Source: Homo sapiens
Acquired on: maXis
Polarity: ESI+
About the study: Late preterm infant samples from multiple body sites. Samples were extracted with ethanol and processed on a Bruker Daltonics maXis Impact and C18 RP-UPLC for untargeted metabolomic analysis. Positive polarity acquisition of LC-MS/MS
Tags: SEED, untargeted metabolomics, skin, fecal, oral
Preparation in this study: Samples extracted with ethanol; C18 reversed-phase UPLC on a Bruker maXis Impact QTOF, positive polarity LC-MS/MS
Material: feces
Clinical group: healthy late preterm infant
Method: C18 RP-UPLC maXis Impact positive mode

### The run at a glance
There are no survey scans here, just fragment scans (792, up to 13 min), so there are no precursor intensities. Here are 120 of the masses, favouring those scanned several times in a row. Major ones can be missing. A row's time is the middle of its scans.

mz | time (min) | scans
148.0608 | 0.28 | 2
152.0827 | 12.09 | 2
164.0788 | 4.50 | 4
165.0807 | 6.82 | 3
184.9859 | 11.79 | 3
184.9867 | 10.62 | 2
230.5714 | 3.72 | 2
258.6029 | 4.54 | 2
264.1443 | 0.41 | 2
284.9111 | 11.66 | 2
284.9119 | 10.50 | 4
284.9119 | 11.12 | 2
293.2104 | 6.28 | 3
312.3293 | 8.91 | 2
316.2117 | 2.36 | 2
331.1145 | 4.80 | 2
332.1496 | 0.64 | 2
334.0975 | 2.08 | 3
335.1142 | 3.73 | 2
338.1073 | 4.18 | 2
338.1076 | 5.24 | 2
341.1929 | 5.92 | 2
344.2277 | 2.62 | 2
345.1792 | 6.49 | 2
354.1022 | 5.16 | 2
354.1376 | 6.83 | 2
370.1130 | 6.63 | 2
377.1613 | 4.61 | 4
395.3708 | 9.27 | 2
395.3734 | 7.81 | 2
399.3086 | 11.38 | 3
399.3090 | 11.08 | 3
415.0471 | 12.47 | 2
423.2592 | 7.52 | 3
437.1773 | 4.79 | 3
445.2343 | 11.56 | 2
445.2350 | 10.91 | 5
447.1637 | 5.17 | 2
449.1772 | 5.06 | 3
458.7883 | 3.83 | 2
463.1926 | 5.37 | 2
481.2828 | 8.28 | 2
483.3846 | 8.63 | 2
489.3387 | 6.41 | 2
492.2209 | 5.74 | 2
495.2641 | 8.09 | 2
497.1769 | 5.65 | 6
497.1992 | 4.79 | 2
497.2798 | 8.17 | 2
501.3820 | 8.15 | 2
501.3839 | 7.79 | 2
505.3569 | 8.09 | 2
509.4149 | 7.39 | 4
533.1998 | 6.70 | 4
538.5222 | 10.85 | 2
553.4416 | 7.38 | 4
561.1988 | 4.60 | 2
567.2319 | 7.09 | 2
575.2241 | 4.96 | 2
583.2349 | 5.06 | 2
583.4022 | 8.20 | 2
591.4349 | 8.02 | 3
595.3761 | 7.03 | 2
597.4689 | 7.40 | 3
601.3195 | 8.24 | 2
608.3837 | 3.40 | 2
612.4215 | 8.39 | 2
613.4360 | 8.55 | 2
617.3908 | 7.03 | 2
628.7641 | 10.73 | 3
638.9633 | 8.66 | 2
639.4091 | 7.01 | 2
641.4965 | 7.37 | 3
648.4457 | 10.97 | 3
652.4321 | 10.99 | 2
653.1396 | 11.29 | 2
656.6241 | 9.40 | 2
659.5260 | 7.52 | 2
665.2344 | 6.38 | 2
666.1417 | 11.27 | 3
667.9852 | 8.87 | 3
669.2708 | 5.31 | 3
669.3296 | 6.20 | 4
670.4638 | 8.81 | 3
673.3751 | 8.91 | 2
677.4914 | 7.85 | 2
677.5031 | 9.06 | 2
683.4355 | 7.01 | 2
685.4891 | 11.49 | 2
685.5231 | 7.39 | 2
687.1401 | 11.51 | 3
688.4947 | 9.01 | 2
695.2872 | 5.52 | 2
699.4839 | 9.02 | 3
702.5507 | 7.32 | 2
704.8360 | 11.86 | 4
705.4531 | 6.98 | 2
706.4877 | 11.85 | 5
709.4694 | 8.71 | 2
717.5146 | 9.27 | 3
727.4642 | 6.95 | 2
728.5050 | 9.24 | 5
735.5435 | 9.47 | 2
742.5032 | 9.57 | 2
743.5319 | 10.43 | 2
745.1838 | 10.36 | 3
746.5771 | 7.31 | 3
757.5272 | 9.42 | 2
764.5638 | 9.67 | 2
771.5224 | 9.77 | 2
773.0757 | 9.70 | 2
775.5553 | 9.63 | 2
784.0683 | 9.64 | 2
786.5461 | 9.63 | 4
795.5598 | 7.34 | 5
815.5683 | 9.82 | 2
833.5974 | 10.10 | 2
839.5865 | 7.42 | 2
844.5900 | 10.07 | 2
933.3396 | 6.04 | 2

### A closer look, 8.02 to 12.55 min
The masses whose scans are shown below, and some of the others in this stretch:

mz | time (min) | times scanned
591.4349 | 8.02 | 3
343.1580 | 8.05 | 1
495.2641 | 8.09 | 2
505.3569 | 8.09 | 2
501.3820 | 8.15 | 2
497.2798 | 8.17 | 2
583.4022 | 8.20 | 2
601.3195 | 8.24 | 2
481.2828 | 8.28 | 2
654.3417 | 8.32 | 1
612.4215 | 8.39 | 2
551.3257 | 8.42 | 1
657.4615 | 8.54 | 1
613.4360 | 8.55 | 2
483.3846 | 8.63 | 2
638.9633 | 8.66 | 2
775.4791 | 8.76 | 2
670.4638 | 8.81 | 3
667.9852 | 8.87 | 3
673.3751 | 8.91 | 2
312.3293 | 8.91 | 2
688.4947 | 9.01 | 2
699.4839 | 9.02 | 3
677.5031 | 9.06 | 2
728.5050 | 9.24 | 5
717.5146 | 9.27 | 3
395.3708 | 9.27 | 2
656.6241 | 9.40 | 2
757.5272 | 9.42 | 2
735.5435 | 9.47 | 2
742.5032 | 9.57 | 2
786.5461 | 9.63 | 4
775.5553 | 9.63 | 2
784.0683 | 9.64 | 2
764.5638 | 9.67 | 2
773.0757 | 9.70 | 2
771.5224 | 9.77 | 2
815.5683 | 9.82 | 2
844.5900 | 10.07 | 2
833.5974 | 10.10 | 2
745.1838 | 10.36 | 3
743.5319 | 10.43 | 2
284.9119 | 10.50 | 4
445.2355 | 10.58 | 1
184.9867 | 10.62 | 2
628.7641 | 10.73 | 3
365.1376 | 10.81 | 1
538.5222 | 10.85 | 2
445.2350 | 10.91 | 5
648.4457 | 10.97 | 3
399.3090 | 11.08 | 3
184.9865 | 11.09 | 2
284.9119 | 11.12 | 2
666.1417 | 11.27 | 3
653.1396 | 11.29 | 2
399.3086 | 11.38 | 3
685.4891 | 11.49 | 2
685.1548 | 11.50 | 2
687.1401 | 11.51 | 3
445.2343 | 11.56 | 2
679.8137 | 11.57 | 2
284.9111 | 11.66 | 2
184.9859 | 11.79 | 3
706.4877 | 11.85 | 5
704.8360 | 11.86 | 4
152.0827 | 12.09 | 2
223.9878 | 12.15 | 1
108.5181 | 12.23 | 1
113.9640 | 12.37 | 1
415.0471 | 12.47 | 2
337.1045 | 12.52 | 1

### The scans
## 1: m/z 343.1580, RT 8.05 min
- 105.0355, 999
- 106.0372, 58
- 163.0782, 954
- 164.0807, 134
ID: Composition C20H23O5+; not identified further. This scan alone may not settle the call. Much of the strong signal is not assigned to this ion.

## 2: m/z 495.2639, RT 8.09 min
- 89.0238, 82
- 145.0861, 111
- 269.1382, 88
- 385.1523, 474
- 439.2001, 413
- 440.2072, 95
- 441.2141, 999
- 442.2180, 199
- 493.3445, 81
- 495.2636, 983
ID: Tentative composition C30H40O4P+. This scan alone may not settle the call. Much of the strong signal is not assigned to this ion.

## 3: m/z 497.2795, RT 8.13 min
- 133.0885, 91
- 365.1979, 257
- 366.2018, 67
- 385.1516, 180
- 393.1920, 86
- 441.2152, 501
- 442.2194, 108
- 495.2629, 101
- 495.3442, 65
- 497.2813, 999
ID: [M+Na]+ of C28H43O4P; best candidate, uncertain: bis(2,4-ditert-butylphenyl) hydrogen phosphate, CC(C)(C)c1ccc(OP(=O)(O)Oc2ccc(C(C)(C)C)cc2C(C)(C)C)c(C(C)(C)C)c1. Confidence 0.54. Likely class: Organic phosphoric acids and derivatives. Another ion of the same compound would help confirm this.
Peak assignments:
  m/z 497.2813 C28H43NaO4P+ (precursor)
  m/z 441.2152 C24H35NaO4P+
  m/z 385.1516 C20H27NaO4P+

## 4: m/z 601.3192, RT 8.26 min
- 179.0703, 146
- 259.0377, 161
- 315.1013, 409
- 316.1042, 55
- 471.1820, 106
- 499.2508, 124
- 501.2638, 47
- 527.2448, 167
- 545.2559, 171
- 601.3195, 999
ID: Tentative composition C28H51NaO10P+. This scan alone may not settle the call.

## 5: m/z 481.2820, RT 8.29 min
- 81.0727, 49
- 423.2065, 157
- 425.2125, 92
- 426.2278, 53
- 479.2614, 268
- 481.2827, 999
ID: Tentative composition C32H37N2O2+. This scan alone may not settle the call.

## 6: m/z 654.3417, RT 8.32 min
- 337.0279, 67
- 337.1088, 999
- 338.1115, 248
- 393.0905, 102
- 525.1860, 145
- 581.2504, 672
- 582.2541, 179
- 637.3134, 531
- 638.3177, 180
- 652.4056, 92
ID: Candidate ion formulas, none certain: C40H48NO7+ 0.47; C35H48N3O9+ 0.09. Precursor loses NH3 to 637.3134.

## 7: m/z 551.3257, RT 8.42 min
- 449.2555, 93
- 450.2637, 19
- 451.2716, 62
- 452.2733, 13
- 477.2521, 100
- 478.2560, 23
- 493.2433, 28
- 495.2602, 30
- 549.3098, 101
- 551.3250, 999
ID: Likely formula C33H43FN2O4 ([M+H]+, ion C33H44FN2O4+). This scan alone may not settle the call. Confidence 0.71.
Peak assignments:
  m/z 551.3250 C33H44FN2O4+ (precursor)
  m/z 477.2521 C29H34FN2O3+
Structure candidates for C33H43FN2O4 [M+H]+, most likely first:
  Cc1nc2c(cc(C3CCC(C)(C)CC3)n2C)c(-c2cc(F)c3c(c2C)CCCO3)c1C(OC(C)(C)C)C(=O)O: 0.27
  something else: 0.73

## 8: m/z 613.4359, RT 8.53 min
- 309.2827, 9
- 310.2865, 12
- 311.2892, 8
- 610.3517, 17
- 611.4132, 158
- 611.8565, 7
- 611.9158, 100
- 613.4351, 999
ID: Tentative composition C32H62NaO9+. Another ion of the same compound would help confirm this.

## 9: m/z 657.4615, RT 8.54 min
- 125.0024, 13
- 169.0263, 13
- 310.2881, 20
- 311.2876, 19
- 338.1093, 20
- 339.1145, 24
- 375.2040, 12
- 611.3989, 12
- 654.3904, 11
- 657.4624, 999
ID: Tentative composition C34H66NaO10+. This scan alone may not settle the call.

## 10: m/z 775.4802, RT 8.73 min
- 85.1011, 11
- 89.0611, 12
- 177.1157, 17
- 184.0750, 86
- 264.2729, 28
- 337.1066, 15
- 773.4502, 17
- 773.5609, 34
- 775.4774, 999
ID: Fragments with one fitting formula: 89.0611 C4H9O2+, 85.1011 C6H13+.

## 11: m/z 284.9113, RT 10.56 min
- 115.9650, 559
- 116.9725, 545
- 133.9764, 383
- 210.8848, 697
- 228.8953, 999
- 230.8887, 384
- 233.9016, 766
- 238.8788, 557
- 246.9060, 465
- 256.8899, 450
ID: Reads as inorganic or metal-containing ion. Confidence 0.80.

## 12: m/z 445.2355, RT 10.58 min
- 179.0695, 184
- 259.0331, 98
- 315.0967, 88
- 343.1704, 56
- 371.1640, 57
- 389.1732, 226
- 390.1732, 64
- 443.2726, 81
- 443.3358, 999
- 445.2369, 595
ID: Tentative composition C20H39NaO7P+. This scan alone may not settle the call.

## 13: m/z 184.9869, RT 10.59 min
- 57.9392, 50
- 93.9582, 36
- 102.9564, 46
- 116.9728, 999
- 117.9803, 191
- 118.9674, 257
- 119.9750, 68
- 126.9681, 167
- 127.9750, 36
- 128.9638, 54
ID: Reads as inorganic or metal-containing ion. Confidence 0.80.

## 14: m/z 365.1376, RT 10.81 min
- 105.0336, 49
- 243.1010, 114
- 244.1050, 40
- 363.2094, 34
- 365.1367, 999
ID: Composition C20H22NaO5+; not identified further. This scan alone may not settle the call. Confidence 0.91.
Peak assignments:
  m/z 365.1367 C20H22NaO5+ (precursor)
  m/z 105.0336 C7H5O+

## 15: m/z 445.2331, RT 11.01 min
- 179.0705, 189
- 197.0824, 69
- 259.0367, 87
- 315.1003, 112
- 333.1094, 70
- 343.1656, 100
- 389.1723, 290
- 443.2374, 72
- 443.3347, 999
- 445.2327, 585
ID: Tentative composition C20H39NaO7P+.

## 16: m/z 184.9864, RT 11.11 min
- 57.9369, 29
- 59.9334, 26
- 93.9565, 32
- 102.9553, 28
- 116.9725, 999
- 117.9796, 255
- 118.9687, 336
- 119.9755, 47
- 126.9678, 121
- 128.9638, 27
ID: Reads as inorganic or metal-containing ion. Confidence 0.80.

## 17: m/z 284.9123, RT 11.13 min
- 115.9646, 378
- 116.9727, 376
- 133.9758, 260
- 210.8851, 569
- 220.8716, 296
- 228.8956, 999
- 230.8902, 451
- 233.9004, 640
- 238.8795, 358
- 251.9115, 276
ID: Reads as inorganic or metal-containing ion. Confidence 0.80.

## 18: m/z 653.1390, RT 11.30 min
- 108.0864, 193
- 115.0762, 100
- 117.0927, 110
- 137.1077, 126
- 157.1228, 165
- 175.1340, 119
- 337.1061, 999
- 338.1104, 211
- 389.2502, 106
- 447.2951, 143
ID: Fragments with one fitting formula: 117.0927 C6H13O2+.

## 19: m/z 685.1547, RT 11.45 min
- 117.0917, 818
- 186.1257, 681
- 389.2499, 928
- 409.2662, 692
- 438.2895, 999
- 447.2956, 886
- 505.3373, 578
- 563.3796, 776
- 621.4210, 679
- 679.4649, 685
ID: Unknown.

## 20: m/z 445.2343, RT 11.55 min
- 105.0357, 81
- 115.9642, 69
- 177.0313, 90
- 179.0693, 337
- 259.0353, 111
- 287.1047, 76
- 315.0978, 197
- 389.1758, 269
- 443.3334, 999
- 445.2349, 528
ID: Tentative composition C20H39NaO7P+.

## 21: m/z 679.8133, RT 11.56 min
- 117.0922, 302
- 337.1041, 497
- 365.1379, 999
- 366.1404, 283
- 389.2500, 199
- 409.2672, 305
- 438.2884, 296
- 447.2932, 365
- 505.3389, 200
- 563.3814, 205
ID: Not annotated.

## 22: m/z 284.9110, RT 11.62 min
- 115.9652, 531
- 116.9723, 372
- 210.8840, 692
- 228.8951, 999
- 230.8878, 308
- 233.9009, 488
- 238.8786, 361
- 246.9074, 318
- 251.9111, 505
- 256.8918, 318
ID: Reads as inorganic or metal-containing ion. Confidence 0.80.

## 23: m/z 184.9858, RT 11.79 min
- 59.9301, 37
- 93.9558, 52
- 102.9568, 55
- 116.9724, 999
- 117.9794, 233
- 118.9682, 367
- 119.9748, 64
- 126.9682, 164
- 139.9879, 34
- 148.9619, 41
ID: Reads as inorganic or metal-containing ion. Confidence 0.80.

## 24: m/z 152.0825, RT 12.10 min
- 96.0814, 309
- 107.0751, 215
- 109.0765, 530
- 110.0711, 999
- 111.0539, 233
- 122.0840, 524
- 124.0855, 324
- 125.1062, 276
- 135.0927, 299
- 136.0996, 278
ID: Likely formula C7H9N3O ([M+H]+, ion C7H10N3O+). Confidence 0.88.
Peak assignments:
  m/z 124.0855 C6H10N3+
  m/z 111.0539 C5H7N2O+
  m/z 110.0711 C5H8N3+
  m/z 109.0765 C6H9N2+
  m/z 96.0814 C6H10N+
Structure candidates for C7H11N3O2 [M+H-H2O]+, most likely first:
  1-Methyl-L-histidine, Cn1cnc(CC(N)C(=O)O)c1: 0.17
  something else: 0.83

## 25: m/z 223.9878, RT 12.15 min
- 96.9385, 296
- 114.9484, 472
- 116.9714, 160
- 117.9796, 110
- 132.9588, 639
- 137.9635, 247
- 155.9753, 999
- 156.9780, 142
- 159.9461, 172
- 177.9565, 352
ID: Reads as inorganic or metal-containing ion. Confidence 0.80.

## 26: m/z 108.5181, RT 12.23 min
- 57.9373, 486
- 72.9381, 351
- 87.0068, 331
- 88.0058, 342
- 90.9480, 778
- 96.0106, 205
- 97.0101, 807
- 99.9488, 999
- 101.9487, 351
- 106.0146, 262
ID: Reads as inorganic or metal-containing ion. This scan alone may not settle the call. Confidence 0.78.

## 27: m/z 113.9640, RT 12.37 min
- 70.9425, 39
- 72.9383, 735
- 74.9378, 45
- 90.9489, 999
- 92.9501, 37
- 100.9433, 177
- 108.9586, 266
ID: Reads as inorganic or metal-containing ion. Confidence 0.80.

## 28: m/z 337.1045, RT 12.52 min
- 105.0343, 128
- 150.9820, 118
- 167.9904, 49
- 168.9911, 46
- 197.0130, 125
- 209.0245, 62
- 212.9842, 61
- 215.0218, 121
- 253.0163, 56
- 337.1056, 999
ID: Tentative composition C18H18NaO5+. This scan alone may not settle the call.

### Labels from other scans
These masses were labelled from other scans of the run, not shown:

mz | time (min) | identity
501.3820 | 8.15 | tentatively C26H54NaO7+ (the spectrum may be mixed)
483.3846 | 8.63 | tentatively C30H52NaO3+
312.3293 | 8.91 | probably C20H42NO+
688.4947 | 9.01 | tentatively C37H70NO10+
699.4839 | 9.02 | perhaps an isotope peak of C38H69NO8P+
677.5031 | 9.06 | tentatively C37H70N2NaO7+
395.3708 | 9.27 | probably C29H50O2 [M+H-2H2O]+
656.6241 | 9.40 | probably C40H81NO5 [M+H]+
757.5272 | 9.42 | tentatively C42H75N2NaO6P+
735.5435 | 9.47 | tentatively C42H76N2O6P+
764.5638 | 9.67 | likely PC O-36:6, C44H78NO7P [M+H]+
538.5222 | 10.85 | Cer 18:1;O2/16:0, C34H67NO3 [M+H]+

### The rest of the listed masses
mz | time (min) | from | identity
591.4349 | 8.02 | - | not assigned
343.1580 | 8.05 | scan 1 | probably C20H23O5+ (the spectrum may be mixed)
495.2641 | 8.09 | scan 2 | tentatively C30H40O4P+ (the spectrum may be mixed)
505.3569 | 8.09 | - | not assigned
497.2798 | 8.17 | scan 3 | tentatively bis(2,4-ditert-butylphenyl) hydrogen phosphate, C28H43O4P [M+Na]+, usually a lab contaminant
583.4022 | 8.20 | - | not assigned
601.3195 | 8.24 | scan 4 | tentatively C28H51NaO10P+
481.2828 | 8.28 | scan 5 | tentatively C32H37N2O2+
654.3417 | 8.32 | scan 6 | not assigned
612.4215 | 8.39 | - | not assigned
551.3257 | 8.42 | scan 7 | probably C33H43FN2O4 [M+H]+
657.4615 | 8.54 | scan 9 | tentatively C34H66NaO10+
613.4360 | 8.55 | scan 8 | tentatively C32H62NaO9+
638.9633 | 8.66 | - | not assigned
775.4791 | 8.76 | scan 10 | not assigned
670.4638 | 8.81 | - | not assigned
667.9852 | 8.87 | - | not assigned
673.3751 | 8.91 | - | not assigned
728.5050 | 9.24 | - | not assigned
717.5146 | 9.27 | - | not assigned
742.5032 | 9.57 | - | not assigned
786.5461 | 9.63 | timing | probably [M+Na]+ of the molecule that gives 764.5638 (likely PC O-36:6)
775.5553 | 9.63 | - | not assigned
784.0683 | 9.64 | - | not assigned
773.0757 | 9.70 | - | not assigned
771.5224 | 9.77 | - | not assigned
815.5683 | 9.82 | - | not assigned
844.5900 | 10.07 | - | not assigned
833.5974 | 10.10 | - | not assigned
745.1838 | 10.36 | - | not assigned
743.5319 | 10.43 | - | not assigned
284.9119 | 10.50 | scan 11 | probably an inorganic or metal-containing ion
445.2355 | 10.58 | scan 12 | tentatively C20H39NaO7P+
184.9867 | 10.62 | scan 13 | probably an inorganic or metal-containing ion
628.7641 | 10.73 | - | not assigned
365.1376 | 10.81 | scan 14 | probably C20H22NaO5+
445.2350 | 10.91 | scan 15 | tentatively C20H39NaO7P+
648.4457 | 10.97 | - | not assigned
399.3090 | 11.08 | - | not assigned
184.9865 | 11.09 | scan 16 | probably an inorganic or metal-containing ion
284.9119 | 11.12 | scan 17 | probably an inorganic or metal-containing ion
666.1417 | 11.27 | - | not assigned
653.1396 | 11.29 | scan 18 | not assigned
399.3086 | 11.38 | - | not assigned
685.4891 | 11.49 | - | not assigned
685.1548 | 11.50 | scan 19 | not assigned
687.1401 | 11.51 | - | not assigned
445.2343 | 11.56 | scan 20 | tentatively C20H39NaO7P+
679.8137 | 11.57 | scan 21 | not assigned
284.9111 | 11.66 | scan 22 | probably an inorganic or metal-containing ion
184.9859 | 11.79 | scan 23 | probably an inorganic or metal-containing ion
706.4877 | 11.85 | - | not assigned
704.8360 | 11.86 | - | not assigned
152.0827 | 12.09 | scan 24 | probably C7H9N3O [M+H]+
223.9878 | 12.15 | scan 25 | probably an inorganic or metal-containing ion
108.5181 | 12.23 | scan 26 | probably an inorganic or metal-containing ion
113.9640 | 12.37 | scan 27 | probably an inorganic or metal-containing ion
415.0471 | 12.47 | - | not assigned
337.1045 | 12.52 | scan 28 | tentatively C18H18NaO5+

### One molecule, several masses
- At 9.67 min, 2 masses probably come from one molecule, likely PC O-36:6 (C44H78NO7P): 764.5638 [M+H]+ and 786.5461 [M+Na]+.